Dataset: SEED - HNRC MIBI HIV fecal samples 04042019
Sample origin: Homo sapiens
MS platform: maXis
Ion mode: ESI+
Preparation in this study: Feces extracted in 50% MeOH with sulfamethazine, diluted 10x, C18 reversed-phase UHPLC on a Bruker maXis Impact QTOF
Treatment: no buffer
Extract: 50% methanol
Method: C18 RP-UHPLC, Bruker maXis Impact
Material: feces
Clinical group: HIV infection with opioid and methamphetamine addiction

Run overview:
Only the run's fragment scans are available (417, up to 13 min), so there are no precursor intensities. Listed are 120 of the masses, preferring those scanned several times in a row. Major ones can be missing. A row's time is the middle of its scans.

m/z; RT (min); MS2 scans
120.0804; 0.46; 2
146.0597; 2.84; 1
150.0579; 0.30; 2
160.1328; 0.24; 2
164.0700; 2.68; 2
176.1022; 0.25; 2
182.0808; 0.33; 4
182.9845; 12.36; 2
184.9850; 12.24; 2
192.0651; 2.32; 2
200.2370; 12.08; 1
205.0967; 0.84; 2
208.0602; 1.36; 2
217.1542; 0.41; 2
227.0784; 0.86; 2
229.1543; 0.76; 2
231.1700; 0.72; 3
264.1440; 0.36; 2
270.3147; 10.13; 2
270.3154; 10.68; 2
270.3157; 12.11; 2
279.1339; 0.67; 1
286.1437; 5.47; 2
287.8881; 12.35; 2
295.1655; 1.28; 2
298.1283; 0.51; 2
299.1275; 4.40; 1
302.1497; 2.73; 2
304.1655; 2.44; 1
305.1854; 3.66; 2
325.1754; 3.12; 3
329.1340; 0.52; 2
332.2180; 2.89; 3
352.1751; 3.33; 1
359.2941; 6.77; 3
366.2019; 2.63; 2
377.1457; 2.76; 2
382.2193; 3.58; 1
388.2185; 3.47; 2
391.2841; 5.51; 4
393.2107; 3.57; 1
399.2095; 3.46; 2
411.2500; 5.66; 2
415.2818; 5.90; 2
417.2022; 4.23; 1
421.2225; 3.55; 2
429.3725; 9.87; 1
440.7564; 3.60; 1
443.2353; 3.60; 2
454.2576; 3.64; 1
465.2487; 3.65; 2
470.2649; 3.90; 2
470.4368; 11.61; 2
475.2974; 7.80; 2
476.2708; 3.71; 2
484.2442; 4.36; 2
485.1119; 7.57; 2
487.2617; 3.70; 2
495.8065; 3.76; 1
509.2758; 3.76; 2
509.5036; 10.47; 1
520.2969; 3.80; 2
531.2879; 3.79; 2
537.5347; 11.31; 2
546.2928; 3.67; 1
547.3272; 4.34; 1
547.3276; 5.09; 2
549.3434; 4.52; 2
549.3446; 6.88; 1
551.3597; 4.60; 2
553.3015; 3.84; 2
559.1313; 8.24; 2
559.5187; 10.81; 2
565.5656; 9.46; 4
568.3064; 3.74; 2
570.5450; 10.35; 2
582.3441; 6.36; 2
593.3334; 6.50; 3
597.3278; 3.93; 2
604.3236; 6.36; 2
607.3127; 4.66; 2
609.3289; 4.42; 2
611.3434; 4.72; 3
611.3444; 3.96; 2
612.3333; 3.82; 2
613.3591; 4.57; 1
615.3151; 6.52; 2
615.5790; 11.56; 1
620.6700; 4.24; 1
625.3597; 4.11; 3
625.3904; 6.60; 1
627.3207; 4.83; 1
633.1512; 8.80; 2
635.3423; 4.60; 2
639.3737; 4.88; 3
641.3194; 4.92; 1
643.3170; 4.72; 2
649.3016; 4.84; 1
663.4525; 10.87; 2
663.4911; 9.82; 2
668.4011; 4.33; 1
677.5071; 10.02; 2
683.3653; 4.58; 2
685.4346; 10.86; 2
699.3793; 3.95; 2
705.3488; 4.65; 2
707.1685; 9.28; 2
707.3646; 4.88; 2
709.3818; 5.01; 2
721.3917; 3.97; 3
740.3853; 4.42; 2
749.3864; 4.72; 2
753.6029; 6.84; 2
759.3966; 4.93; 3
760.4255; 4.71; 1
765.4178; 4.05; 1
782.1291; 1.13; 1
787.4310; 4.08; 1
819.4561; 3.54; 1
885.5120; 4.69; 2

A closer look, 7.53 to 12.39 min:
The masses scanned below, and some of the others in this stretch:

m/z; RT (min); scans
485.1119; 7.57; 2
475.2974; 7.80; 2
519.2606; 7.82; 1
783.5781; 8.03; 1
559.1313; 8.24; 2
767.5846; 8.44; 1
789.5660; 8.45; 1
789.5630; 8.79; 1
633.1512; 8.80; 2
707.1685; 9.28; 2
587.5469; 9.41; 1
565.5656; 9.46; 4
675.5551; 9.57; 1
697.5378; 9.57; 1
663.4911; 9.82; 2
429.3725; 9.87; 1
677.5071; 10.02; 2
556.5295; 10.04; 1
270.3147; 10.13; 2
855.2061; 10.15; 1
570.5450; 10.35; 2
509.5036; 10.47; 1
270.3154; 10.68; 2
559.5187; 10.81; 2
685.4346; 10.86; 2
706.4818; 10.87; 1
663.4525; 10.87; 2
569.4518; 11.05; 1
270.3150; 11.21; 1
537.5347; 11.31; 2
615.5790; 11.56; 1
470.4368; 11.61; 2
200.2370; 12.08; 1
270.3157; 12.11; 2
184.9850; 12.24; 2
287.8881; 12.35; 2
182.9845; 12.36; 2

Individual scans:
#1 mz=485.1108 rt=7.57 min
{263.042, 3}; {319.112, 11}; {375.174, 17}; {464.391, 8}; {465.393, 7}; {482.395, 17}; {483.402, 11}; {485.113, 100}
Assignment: Ion formula C23H21F3N2NaO3S+; adduct and structure open. This ion alone may not settle the call.

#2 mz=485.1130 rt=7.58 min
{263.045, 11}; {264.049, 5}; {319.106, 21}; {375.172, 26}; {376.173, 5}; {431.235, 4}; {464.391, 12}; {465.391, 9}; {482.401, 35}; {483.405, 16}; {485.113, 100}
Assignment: Best ion formula, uncertain: C23H21F3N2NaO3S+. This ion alone may not settle the call.

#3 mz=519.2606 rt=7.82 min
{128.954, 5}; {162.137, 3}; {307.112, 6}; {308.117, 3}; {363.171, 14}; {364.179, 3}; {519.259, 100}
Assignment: Best ion formula, uncertain: C32H36N2NaO3+. This ion alone may not settle the call.

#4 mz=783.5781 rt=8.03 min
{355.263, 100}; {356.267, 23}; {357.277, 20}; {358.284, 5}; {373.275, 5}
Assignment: [M+H]+ of C48H78O8; a weak lead is CC(CCC(=O)O)C1CCC2C3C(O)CC4CC(OC(=O)CCC(C)C5CCC6C7C(O)CC8CC(O)CCC8(C)C7CC(O)C56C)CCC4(C)C3CCC12C or something close to it.
Structure candidates for C48H78O8 [M+H]+, most likely first: 0.41 CC(CCC(=O)O)C1CCC2C3C(O)CC4CC(OC(=O)CCC(C)C5CCC6C7C(O)CC8CC(O)CCC8(C)C7CC(O)C56C)CCC4(C)C3CCC12C | 0.12 CC(CCC(=O)OC1CCC2(C)C(C1)CC(O)C1C2CC(O)C2(C)C(C(C)CCC(=O)O)CCC12)C1CCC2C3CCC4CC(O)CCC4(C)C3CC(O)C12C | 0.07 CC(CCC(=O)OC1CCC2(C)C(C1)CC(O)C1C2CC(O)C2(C)C(C(C)CCC(=O)O)CCC12)C1CCC2C3C(O)CC4CC(O)CCC4(C)C3CCC12C | 0.40 not listed

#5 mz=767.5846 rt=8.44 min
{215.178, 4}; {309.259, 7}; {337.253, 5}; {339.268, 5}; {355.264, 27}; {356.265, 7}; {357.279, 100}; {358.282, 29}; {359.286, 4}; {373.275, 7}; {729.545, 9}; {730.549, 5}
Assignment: C48H79O7+; most likely C48H78O7 as [M+H]+. No structure assigned. Class: Steroids and steroid derivatives.
Structure candidates for C48H78O7 [M+H]+, most likely first: 0.12 CC(CCC(=O)OC1CCC2(C)C(C1)CC(O)C1C2CCC2(C)C(C(C)CCC(=O)O)CCC12)C1CCC2C3C(O)CC4CC(O)CCC4(C)C3CCC12C | 0.08 CC(CCC(=O)OC1CCC2(C)C(CCC3C2CC(O)C2(C)C(C(C)CCC(=O)O)CCC32)C1)C1CCC2C3CCC4CC(O)CCC4(C)C3CC(O)C12C | 0.03 CC(CCC(=O)O)C1CCC2C3C(O)CC4CC(OC(=O)CCC(C)C5CCC6C7CCC8CC(O)CCC8(C)C7CC(O)C56C)CCC4(C)C3CCC12C | 0.03 CC(CCC(=O)OC1CCC2(C)C(C1)CC(O)C1C2CCC2(C)C(C(C)CCC(=O)O)CCC12)C1CCC2C3CC(O)C4CC(O)CCC4(C)C3CCC12C | 0.03 CC(CCC(=O)OC1CC2CC(O)CCC2(C)C2CCC3(C)C(C(C)CCC(=O)O)CCC3C12)C1CCC2C3C(O)CC4CC(O)CCC4(C)C3CCC12C | 0.71 not listed

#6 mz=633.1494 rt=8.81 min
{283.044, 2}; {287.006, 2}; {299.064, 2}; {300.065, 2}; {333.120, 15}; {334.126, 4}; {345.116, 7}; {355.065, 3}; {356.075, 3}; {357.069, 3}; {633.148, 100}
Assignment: Reads as siloxane background ion. This scan alone may not settle the call.

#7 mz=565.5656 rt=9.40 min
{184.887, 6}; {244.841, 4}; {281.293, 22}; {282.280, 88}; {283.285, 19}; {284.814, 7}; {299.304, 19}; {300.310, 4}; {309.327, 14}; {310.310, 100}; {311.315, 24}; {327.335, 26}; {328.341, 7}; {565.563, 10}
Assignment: [M+H]+ of C36H72N2O2; probably N-[2-(hexadecanoylamino)ethyl]octadecanamide, CCCCCCCCCCCCCCCCCC(=O)NCCNC(=O)CCCCCCCCCCCCCCC or a near isomer. Class: Fatty Acyls.

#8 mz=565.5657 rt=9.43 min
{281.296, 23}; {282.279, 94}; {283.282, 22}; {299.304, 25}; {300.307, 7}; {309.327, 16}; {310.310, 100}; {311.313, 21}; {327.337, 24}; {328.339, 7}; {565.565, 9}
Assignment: [M+H]+ of C36H72N2O2; probably N-[2-(hexadecanoylamino)ethyl]octadecanamide, CCCCCCCCCCCCCCCCCC(=O)NCCNC(=O)CCCCCCCCCCCCCCC or a near isomer. Class: Fatty Acyls.

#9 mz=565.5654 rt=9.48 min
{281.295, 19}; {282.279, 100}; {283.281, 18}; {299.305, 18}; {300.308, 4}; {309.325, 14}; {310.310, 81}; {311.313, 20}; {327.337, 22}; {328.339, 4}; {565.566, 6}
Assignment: [M+H]+ of C36H72N2O2; probably N-[2-(hexadecanoylamino)ethyl]octadecanamide, CCCCCCCCCCCCCCCCCC(=O)NCCNC(=O)CCCCCCCCCCCCCCC or a near isomer. Class: Fatty Acyls.

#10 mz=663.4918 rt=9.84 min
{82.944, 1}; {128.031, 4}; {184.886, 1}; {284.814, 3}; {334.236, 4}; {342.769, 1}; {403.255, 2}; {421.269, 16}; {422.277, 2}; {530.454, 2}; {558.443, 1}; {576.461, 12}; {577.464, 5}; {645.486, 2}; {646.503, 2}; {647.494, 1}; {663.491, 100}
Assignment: Ion formula C36H68N2NaO7+; adduct and structure open. Class: Carboxylic acids and derivatives. This scan alone may not settle the call.

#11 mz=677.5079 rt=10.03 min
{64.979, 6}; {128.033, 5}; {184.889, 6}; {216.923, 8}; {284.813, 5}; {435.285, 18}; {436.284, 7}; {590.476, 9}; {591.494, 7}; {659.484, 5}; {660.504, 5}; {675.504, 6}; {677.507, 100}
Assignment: Best ion formula, uncertain: C37H70N2NaO7+.

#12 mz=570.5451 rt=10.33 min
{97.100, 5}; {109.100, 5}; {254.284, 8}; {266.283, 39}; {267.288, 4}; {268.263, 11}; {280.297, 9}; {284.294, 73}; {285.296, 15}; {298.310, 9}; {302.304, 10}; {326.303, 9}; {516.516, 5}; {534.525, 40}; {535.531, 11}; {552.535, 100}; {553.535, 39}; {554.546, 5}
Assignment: Precursor loses H2O to 552.535, 2 H2O to 534.525. Tentatively the lipid Cer 35:0;O3 (C35H71NO4, [M+H]+).

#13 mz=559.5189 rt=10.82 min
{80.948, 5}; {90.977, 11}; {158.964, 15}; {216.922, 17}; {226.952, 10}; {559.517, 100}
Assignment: Reads as inorganic or metal-containing ion.

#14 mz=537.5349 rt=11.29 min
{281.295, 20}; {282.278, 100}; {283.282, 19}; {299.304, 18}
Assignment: [M+H]+ of C34H68N2O2; a weak lead is N-[2-(hexadecanoylamino)ethyl]hexadecanamide, CCCCCCCCCCCCCCCC(=O)NCCNC(=O)CCCCCCCCCCCCCCC or something close to it. Class: Fatty Acyls.

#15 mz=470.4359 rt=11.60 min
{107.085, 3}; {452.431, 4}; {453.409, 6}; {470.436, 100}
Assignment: Precursor loses NH3 to 453.409. Best ion formula, uncertain: C32H56NO+.

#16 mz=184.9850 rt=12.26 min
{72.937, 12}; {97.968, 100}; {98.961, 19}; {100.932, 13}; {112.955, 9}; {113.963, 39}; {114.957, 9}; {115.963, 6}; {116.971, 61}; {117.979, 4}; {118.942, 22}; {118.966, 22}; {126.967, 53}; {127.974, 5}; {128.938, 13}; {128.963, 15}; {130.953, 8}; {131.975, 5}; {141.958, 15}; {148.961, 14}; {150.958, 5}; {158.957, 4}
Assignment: Reads as inorganic or metal-containing ion.

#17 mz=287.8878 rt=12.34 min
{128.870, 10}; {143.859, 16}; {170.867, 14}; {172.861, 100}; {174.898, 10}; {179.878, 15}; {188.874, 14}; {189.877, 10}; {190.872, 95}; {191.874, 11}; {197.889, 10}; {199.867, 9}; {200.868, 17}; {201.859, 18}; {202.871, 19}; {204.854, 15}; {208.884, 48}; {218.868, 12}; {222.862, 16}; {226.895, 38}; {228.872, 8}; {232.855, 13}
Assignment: Reads as inorganic or metal-containing ion.

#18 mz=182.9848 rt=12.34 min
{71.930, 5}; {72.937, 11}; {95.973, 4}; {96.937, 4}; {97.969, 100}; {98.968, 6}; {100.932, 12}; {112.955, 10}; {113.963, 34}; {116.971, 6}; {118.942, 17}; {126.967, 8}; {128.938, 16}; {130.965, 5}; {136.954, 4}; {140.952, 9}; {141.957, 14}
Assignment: Reads as inorganic or metal-containing ion.

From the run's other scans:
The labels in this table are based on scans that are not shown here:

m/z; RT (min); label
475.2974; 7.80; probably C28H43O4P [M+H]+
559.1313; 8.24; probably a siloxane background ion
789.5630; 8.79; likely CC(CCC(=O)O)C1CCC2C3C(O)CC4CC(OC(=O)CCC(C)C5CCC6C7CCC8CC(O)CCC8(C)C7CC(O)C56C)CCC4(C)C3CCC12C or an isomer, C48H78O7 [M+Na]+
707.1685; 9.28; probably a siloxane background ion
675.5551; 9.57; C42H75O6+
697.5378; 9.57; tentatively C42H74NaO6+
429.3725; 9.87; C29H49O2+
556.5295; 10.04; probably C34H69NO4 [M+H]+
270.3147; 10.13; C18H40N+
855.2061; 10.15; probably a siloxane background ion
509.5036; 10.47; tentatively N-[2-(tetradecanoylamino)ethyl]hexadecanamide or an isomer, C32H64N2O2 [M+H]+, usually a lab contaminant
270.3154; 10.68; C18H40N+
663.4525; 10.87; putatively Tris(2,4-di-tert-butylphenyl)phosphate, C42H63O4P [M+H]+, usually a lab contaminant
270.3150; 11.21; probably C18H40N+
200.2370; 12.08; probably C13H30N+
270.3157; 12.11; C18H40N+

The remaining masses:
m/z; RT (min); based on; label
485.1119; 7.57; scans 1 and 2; probably C23H21F3N2NaO3S+
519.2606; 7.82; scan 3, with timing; tentatively C32H36N2NaO3+, though it may just be [M+2Na-H]+ of the molecule that gives 475.2974 (C28H43O4P)
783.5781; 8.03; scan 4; tentatively CC(CCC(=O)O)C1CCC2C3C(O)CC4CC(OC(=O)CCC(C)C5CCC6C7C(O)CC8CC(O)CCC8(C)C7CC(O)C56C)CCC4(C)C3CCC12C or an isomer, C48H78O8 [M+H]+
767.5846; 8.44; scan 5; probably C48H78O7 [M+H]+
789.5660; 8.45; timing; probably [M+Na]+ of the molecule that gives 767.5846 (C48H78O7)
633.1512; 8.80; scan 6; probably a siloxane background ion
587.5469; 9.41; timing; probably [M+Na]+ of the molecule that gives 565.5656 (likely N-[2-(hexadecanoylamino)ethyl]octadecanamide or an isomer), usually a lab contaminant
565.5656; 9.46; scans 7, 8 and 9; likely N-[2-(hexadecanoylamino)ethyl]octadecanamide or an isomer, C36H72N2O2 [M+H]+, usually a lab contaminant
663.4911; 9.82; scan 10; probably C36H68N2NaO7+
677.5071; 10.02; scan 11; tentatively C37H70N2NaO7+
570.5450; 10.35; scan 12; tentatively Cer 35:0;O3, C35H71NO4 [M+H]+
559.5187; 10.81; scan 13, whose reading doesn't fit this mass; unknown
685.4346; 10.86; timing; probably [M+Na]+ of the molecule that gives 663.4525 (putatively Tris(2,4-di-tert-butylphenyl)phosphate), usually a lab contaminant
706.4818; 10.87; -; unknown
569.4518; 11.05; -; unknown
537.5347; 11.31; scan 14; tentatively N-[2-(hexadecanoylamino)ethyl]hexadecanamide or an isomer, C34H68N2O2 [M+H]+, usually a lab contaminant
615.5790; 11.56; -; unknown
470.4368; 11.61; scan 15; tentatively C32H56NO+
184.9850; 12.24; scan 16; probably an inorganic or metal-containing ion
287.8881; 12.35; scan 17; probably an inorganic or metal-containing ion
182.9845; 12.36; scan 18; probably an inorganic or metal-containing ion

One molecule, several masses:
- At 8.44 min, 2 masses probably come from one molecule, C48H78O7: 767.5846 [M+H]+ and 789.5660 [M+Na]+.
- At 9.46 min, 2 masses probably come from one molecule, likely N-[2-(hexadecanoylamino)ethyl]octadecanamide or an isomer (C36H72N2O2), usually a lab contaminant: 565.5656 [M+H]+ and 587.5469 [M+Na]+.
- At 10.87 min, 2 masses probably come from one molecule, putatively Tris(2,4-di-tert-butylphenyl)phosphate (C42H63O4P), usually a lab contaminant: 663.4525 [M+H]+ and 685.4346 [M+Na]+.